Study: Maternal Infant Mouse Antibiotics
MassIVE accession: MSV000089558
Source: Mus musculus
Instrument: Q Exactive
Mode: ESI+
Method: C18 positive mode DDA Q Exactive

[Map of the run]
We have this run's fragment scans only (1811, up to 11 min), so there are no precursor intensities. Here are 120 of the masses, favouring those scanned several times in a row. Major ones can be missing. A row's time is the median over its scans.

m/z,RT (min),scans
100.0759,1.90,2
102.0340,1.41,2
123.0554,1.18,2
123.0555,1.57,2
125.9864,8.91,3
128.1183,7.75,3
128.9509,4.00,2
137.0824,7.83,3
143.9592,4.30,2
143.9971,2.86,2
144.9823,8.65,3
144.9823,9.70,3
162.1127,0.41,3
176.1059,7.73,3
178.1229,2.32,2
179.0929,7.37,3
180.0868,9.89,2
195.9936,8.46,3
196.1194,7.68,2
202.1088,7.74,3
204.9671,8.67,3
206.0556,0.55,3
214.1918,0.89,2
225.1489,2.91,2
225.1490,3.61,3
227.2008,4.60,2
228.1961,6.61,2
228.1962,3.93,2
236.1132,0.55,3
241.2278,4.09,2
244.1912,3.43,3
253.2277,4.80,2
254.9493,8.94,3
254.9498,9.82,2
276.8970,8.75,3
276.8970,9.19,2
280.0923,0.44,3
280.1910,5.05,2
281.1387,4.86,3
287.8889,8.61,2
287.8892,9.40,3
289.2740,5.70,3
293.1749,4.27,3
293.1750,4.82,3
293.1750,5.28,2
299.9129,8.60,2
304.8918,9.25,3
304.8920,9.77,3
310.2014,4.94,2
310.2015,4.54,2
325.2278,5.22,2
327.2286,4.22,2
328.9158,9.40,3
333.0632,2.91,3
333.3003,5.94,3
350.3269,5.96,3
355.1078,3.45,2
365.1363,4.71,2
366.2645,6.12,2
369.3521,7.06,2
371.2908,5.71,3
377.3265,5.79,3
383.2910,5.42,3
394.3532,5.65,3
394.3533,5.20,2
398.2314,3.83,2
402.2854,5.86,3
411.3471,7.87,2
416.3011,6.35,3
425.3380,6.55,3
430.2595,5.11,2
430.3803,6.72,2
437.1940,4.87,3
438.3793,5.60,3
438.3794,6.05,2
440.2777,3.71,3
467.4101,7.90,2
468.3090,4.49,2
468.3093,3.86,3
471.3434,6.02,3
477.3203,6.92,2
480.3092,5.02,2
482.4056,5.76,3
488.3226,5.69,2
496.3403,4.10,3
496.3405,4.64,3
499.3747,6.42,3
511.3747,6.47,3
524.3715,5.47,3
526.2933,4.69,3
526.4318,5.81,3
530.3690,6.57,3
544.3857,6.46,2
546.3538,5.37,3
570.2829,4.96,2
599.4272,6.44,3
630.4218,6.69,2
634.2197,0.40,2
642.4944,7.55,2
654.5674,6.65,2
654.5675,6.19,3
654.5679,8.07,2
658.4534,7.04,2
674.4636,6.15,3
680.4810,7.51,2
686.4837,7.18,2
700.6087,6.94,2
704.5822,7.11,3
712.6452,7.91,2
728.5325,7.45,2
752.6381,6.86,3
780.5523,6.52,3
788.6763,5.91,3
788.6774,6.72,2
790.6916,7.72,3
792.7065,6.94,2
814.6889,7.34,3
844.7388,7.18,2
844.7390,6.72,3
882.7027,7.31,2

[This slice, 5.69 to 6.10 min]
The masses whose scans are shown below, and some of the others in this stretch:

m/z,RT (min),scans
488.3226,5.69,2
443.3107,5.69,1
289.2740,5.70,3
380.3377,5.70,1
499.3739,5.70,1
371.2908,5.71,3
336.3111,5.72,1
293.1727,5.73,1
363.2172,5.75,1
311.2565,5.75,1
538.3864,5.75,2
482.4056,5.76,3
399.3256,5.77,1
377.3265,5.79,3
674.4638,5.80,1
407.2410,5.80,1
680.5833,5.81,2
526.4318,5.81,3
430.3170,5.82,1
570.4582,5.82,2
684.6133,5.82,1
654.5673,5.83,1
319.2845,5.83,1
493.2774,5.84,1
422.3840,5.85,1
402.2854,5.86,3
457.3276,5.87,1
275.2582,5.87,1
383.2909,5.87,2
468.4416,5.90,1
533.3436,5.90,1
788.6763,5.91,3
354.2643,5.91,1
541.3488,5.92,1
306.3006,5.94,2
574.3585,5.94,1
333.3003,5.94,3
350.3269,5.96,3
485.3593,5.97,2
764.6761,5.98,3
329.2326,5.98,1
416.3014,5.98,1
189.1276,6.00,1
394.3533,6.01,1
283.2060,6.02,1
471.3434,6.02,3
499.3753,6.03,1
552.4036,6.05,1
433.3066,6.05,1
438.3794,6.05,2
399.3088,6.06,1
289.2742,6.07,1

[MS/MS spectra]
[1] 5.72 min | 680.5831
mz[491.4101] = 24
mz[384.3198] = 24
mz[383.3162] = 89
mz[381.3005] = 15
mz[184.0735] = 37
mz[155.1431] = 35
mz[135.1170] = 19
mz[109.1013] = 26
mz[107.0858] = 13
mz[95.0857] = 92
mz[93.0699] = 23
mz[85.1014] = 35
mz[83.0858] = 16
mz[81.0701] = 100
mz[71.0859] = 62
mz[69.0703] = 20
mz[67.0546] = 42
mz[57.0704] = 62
triacylglycerol; TG 38:2; C41H74O6; [M+NH4]+. Only the total of carbons and double bonds is known.

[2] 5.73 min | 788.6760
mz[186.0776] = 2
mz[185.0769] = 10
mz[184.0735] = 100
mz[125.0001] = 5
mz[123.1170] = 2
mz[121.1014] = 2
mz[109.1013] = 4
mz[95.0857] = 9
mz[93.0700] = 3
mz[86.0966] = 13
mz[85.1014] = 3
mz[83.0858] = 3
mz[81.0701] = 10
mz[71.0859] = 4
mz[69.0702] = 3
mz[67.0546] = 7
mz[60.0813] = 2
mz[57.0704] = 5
By mass alone: 95.0857 C7H11+, 86.0966 C5H12N+, 81.0701 C6H9+, 67.0546 C5H7+.

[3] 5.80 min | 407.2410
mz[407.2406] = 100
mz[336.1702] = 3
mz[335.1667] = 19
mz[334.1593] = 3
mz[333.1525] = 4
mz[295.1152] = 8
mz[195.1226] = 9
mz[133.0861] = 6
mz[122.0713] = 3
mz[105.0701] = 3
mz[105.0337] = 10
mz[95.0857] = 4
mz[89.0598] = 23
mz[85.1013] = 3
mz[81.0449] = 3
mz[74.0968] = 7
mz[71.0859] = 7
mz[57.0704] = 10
Likely formula C21H36O6 ([M+Na]+, ion C21H36NaO6+). Another ion of the same compound would help confirm this.

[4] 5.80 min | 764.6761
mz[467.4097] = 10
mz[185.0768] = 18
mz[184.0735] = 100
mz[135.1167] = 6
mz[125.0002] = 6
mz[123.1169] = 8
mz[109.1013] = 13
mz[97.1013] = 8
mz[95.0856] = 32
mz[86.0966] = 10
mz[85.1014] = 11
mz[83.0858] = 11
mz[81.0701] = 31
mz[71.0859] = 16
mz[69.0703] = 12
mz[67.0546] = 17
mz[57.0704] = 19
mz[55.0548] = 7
By mass alone: 95.0856 C7H11+, 81.0701 C6H9+, 71.0859 C5H11+, 67.0546 C5H7+, 57.0704 C4H9+.

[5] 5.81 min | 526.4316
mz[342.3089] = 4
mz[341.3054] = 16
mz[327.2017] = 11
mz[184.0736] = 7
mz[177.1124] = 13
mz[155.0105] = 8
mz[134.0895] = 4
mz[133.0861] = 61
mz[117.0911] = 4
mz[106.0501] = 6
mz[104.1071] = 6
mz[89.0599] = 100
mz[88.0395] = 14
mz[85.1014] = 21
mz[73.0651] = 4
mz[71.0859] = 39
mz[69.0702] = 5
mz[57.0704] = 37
Likely formula C27H56O8 ([M+NH4]+, ion C27H60NO8+). Likely class: Organooxygen compounds.

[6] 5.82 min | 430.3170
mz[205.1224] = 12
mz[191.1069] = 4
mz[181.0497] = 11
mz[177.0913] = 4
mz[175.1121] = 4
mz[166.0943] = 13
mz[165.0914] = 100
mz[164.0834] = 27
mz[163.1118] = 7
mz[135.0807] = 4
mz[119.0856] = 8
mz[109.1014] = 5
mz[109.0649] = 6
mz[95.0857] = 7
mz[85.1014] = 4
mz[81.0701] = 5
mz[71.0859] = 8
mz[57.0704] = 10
Formula candidates: C23H44NO6+ 0.74. By mass alone: 165.0914 C10H13O2+, 163.1118 C11H15O+, 119.0856 C9H11+, 95.0857 C7H11+, 71.0859 C5H11+.

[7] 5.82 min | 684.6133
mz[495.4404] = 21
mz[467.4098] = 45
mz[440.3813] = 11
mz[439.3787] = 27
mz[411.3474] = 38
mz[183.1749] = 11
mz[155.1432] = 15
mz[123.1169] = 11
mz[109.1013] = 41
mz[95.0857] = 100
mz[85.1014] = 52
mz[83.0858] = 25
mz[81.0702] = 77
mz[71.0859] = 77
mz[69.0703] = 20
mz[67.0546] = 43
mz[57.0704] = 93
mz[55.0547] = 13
triacylglycerol; TG 38:0; C41H78O6; [M+NH4]+. Only the total of carbons and double bonds is known.

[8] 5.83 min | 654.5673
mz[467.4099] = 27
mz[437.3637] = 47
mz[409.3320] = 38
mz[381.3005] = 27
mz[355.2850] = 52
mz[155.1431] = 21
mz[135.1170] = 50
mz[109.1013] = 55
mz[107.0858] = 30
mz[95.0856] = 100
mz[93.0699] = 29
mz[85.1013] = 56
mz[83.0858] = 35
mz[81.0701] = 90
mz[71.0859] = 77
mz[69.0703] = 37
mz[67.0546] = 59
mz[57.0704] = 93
Lipid: TG 36:1 (C39H72O6, [M+NH4]+). Sum composition; the individual chains are not resolved.

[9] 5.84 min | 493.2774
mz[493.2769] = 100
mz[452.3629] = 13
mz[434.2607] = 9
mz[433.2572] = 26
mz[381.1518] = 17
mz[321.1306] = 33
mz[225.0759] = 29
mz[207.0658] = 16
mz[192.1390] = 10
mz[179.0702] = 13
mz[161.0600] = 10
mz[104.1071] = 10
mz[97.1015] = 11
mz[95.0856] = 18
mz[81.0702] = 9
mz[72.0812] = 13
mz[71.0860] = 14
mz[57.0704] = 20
Tentative composition C25H42NaO8+. Another ion of the same compound would help confirm this.

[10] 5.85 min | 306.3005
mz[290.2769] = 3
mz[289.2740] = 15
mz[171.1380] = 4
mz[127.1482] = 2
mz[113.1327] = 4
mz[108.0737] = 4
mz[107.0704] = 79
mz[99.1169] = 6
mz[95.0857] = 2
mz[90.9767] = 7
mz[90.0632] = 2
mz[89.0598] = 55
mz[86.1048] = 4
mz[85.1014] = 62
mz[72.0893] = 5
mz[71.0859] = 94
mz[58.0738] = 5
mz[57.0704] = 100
Likely formula C17H36O3 ([M+NH4]+, ion C17H40NO3+). Likely class: Organooxygen compounds.
Possible structures for C17H36O3 [M+NH4]+ (probability): 2-(2-tridecoxyethoxy)ethanol, CCCCCCCCCCCCCOCCOCCO (0.17) | not listed (0.83)

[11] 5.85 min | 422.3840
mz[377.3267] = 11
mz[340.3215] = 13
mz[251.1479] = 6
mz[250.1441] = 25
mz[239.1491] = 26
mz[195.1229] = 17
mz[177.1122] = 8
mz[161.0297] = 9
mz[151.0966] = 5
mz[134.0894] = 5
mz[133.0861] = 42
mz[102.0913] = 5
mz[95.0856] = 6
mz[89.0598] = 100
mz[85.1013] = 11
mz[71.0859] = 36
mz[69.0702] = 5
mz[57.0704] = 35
Tentatively 2-[2-[2-(2-pentadecoxyethoxy)ethoxy]ethoxy]ethanol, CCCCCCCCCCCCCCCOCCOCCOCCOCCO or a related isomer (C23H48O5, [M+NH4]+). Likely class: Organooxygen compounds.

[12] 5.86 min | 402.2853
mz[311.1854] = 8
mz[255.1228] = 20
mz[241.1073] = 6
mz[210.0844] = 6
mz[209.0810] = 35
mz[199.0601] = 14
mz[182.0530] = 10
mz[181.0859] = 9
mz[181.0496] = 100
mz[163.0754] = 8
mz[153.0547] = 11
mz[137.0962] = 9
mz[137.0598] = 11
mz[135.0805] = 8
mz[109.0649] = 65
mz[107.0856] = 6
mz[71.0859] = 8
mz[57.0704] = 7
Elutes with scan 3, and the two masses fit one molecule, C21H36O6, as [M+Na]+ there and [M+NH4]+ here. The ion is then C21H40NO6+.
Possible structures for C21H36O6 [M+NH4]+ (probability): tributyl cyclohexane-1,2,4-tricarboxylate, CCCCOC(=O)C1CCC(C(=O)OCCCC)C(C(=O)OCCCC)C1 (0.22) | tributyl cyclohexane-1,2,3-tricarboxylate, CCCCOC(=O)C1CCCC(C(=O)OCCCC)C1C(=O)OCCCC (0.13) | tributyl cyclohexane-1,3,5-tricarboxylate, CCCCOC(=O)C1CC(C(=O)OCCCC)CC(C(=O)OCCCC)C1 (0.11) | tris(2-methylpropyl) cyclohexane-1,2,3-tricarboxylate, CC(C)COC(=O)C1CCCC(C(=O)OCC(C)C)C1C(=O)OCC(C)C (0.09) | tris(2-methylpropyl) cyclohexane-1,3,5-tricarboxylate, CC(C)COC(=O)C1CC(C(=O)OCC(C)C)CC(C(=O)OCC(C)C)C1 (0.07) | not listed (0.38)

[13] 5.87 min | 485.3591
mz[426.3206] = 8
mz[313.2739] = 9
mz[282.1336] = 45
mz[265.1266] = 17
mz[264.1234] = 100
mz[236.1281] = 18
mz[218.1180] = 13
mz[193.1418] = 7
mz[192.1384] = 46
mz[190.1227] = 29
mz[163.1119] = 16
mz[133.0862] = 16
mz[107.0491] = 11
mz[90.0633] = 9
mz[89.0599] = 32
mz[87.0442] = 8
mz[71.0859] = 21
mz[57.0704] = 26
Formula candidates: C26H49N2O6+ 0.31. By mass alone: 163.1119 C11H15O+, 133.0862 C6H13O3+, 107.0491 C7H7O+, 89.0599 C4H9O2+, 71.0859 C5H11+.

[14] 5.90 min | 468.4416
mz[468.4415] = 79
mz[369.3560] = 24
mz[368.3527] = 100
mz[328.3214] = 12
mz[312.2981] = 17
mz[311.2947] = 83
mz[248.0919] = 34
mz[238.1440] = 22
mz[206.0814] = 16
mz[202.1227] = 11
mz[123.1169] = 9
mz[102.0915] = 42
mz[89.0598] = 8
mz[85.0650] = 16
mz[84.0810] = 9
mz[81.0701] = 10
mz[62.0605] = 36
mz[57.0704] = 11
Likely formula C29H57NO3 ([M+H]+, ion C29H58NO3+).
Possible structures for C29H57NO3 [M+H]+ (probability): CCCCCCCCCCCCCCCCCC(=O)OCCN1C(C)(C)CC(O)CC1(C)C (0.49) | not listed (0.51)

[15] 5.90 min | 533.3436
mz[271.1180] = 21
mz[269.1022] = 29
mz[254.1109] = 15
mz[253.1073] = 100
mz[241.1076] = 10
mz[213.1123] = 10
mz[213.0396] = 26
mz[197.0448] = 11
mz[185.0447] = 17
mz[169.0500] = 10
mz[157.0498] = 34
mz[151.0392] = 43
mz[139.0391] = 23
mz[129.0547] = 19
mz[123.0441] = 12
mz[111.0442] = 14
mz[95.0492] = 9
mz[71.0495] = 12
By mass alone: 157.0498 C7H9O4+, 139.0391 C7H7O3+, 129.0547 C6H9O3+, 123.0441 C7H7O2+, 111.0442 C6H7O2+.

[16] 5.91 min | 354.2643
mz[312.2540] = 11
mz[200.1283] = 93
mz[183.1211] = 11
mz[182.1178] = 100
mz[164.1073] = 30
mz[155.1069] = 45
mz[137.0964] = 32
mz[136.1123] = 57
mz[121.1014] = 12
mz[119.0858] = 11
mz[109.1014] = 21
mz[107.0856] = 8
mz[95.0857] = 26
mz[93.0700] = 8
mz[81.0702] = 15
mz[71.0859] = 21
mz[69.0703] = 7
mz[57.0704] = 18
Composition C20H36NO4+; not identified further.

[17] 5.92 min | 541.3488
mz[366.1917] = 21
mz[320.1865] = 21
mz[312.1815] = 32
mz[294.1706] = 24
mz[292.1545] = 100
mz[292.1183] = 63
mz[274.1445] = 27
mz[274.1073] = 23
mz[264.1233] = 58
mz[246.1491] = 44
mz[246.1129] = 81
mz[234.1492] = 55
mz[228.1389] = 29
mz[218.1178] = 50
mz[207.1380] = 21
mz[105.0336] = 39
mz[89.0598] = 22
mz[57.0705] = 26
Likely formula C28H45NO8 ([M+NH4]+, ion C28H49N2O8+).

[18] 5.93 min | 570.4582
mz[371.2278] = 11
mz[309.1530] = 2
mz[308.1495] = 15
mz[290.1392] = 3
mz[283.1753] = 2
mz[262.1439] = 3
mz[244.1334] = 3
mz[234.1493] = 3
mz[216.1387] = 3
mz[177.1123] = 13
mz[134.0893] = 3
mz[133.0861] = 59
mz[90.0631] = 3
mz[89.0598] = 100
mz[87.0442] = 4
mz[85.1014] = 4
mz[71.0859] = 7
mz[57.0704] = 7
Likely formula C29H60O9 ([M+NH4]+, ion C29H64NO9+). Likely class: Organooxygen compounds.
Possible structures for C29H60O9 [M+NH4]+ (probability): CCCCCCCCCCCC(C)OCCOCCOCCOCCOCCOCCOCCOCCO (0.26) | CCCCCCCCCCCCCOCCOCCOCCOCCOCCOCCOCCOCCO (0.14) | CCCCCCCCCCC(CC)OCCOCCOCCOCCOCCOCCOCCOCCO (in silico) (0.04) | CCCCCCC(CCCCCC)OCCOCCOCCOCCOCCOCCOCCOCCO (in silico) (0.03) | not listed (0.53)

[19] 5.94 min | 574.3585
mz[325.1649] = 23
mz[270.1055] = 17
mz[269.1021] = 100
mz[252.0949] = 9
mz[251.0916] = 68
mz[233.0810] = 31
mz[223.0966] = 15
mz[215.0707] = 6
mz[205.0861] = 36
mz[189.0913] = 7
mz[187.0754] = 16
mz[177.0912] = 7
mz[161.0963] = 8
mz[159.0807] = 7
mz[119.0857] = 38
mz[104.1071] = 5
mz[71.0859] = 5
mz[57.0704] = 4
By mass alone: 119.0857 C9H11+, 104.1071 C5H14NO+.

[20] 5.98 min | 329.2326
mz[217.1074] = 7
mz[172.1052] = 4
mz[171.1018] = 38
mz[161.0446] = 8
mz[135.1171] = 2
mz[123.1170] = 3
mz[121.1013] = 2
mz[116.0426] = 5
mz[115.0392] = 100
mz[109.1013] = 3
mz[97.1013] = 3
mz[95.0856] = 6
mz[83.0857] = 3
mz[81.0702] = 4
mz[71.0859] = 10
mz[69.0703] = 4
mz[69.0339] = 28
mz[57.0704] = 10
Likely formula C18H32O5 ([M+H]+, ion C18H33O5+).

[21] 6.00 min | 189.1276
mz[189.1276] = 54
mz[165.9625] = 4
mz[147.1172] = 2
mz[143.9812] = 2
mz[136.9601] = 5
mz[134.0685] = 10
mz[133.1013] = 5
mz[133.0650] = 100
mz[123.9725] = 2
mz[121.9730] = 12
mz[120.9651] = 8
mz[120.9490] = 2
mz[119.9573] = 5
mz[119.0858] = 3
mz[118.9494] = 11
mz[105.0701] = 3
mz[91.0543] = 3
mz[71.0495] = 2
Tentative composition C13H17O+.

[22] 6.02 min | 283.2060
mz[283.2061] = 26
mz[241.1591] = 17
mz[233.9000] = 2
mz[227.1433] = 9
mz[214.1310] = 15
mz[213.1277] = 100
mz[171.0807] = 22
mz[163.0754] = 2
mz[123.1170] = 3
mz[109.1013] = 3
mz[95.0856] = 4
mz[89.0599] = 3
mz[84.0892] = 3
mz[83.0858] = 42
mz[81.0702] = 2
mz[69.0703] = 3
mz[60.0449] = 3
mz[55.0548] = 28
Composition C20H27O+; not identified further.
Possible structures for C20H26O [M+H]+ (probability): CC(C)=CCCc1c(C)ccc2cc(C(C)C)c(O)cc12 (0.08) | 5,5,9-trimethyl-3-propan-2-yl-7,8-dihydro-6H-anthracen-2-ol, Cc1c2c(cc3cc(C(C)C)c(O)cc13)C(C)(C)CCC2 (0.07) | not listed (0.85)

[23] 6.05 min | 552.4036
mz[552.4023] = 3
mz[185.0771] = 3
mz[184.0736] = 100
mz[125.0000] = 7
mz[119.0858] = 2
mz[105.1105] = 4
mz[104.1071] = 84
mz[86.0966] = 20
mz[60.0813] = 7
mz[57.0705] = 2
[M+H]+ of LPC 20:0, C28H58NO7P (rule-based lipid annotation). The spectrum gives chain length, not branching or attachment site.

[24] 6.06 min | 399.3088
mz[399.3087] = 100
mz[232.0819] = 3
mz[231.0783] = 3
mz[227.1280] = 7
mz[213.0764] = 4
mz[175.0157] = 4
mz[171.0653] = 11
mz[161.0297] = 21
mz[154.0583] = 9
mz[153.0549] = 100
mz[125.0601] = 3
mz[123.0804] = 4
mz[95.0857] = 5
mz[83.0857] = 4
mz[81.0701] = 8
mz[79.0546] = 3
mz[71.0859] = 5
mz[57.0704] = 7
Tentative composition C21H44NaO5+. Another ion of the same compound would help confirm this.

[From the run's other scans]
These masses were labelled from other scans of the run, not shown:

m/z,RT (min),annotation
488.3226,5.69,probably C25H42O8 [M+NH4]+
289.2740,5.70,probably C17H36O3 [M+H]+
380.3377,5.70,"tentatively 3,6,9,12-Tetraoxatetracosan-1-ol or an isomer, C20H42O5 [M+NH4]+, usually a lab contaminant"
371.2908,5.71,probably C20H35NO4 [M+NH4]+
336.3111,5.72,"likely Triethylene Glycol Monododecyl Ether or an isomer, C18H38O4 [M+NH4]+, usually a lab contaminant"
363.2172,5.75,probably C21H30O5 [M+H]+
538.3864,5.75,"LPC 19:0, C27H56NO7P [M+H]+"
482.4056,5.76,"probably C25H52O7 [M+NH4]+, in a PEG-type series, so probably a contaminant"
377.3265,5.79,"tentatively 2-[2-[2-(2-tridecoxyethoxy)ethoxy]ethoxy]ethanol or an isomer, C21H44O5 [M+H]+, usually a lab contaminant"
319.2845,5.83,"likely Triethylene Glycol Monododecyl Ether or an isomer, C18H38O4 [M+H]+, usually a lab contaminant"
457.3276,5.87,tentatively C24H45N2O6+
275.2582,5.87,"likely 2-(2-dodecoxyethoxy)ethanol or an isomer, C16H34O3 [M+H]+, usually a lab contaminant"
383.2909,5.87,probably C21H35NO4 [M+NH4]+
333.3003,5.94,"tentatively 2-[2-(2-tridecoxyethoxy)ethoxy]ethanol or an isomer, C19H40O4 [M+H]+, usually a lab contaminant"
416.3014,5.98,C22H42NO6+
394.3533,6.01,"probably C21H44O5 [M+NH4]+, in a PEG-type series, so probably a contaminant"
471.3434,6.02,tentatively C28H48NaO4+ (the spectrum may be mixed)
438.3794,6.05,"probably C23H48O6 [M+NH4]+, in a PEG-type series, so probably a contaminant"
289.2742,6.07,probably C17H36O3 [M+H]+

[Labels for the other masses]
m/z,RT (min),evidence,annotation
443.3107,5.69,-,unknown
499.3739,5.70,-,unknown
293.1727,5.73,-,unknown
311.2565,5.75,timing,probably [M+Na]+ of the molecule that gives 289.2740 (C17H36O3)
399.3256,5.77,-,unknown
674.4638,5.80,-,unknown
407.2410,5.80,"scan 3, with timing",probably [M+Na]+ of the molecule that gives 402.2854 (C21H36O6)
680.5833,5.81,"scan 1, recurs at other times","TG 38:2, C41H74O6 [M+NH4]+ (perhaps background, or a peak's tail)"
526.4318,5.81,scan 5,"probably C27H56O8 [M+NH4]+, in a PEG-type series, so probably a contaminant"
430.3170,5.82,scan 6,unknown
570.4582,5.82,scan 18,"probably C29H60O9 [M+NH4]+, in a PEG-type series, so probably a contaminant"
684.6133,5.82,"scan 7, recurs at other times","TG 38:0, C41H78O6 [M+NH4]+ (perhaps background, or a peak's tail)"
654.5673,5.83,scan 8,"TG 36:1, C39H72O6 [M+NH4]+"
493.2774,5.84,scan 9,tentatively C25H42NaO8+
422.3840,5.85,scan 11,"tentatively 2-[2-[2-(2-pentadecoxyethoxy)ethoxy]ethoxy]ethanol or an isomer, C23H48O5 [M+NH4]+, usually a lab contaminant"
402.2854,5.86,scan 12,probably C21H36O6 [M+NH4]+
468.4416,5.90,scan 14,probably C29H57NO3 [M+H]+
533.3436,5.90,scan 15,unknown
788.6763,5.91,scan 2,unknown
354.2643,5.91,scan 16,C20H36NO4+
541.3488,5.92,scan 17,probably C28H45NO8 [M+NH4]+
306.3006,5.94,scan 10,"probably C17H36O3 [M+NH4]+, in a PEG-type series, so probably a contaminant"
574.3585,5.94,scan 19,unknown
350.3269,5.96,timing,"probably [M+NH4]+ of the molecule that gives 333.3003 (tentatively 2-[2-(2-tridecoxyethoxy)ethoxy]ethanol or an isomer), usually a lab contaminant"
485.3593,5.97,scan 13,unknown
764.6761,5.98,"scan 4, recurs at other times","unknown (perhaps background, or a peak's tail)"
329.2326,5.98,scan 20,probably C18H32O5 [M+H]+
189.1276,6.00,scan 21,tentatively C13H17O+
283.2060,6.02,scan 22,C20H27O+
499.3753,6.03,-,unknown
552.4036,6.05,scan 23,"LPC 20:0, C28H58NO7P [M+H]+"
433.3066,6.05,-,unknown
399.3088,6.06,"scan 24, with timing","probably [M+Na]+ of the molecule that gives 394.3533 (C21H44O5), in a PEG-type series, so probably a contaminant"

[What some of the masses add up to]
- At 5.70 min, 2 masses probably come from one molecule, C17H36O3: 289.2740 [M+H]+ and 311.2565 [M+Na]+.
- At 5.86 min, 2 masses probably come from one molecule, C21H36O6: 402.2854 [M+NH4]+ and 407.2410 [M+Na]+.
- At 5.94 min, 2 masses probably come from one molecule, tentatively 2-[2-(2-tridecoxyethoxy)ethoxy]ethanol or an isomer (C19H40O4), usually a lab contaminant: 333.3003 [M+H]+ and 350.3269 [M+NH4]+.
- At 6.01 min, 2 masses probably come from one molecule, C21H44O5, in a PEG-type series, so probably a contaminant: 394.3533 [M+NH4]+ and 399.3088 [M+Na]+.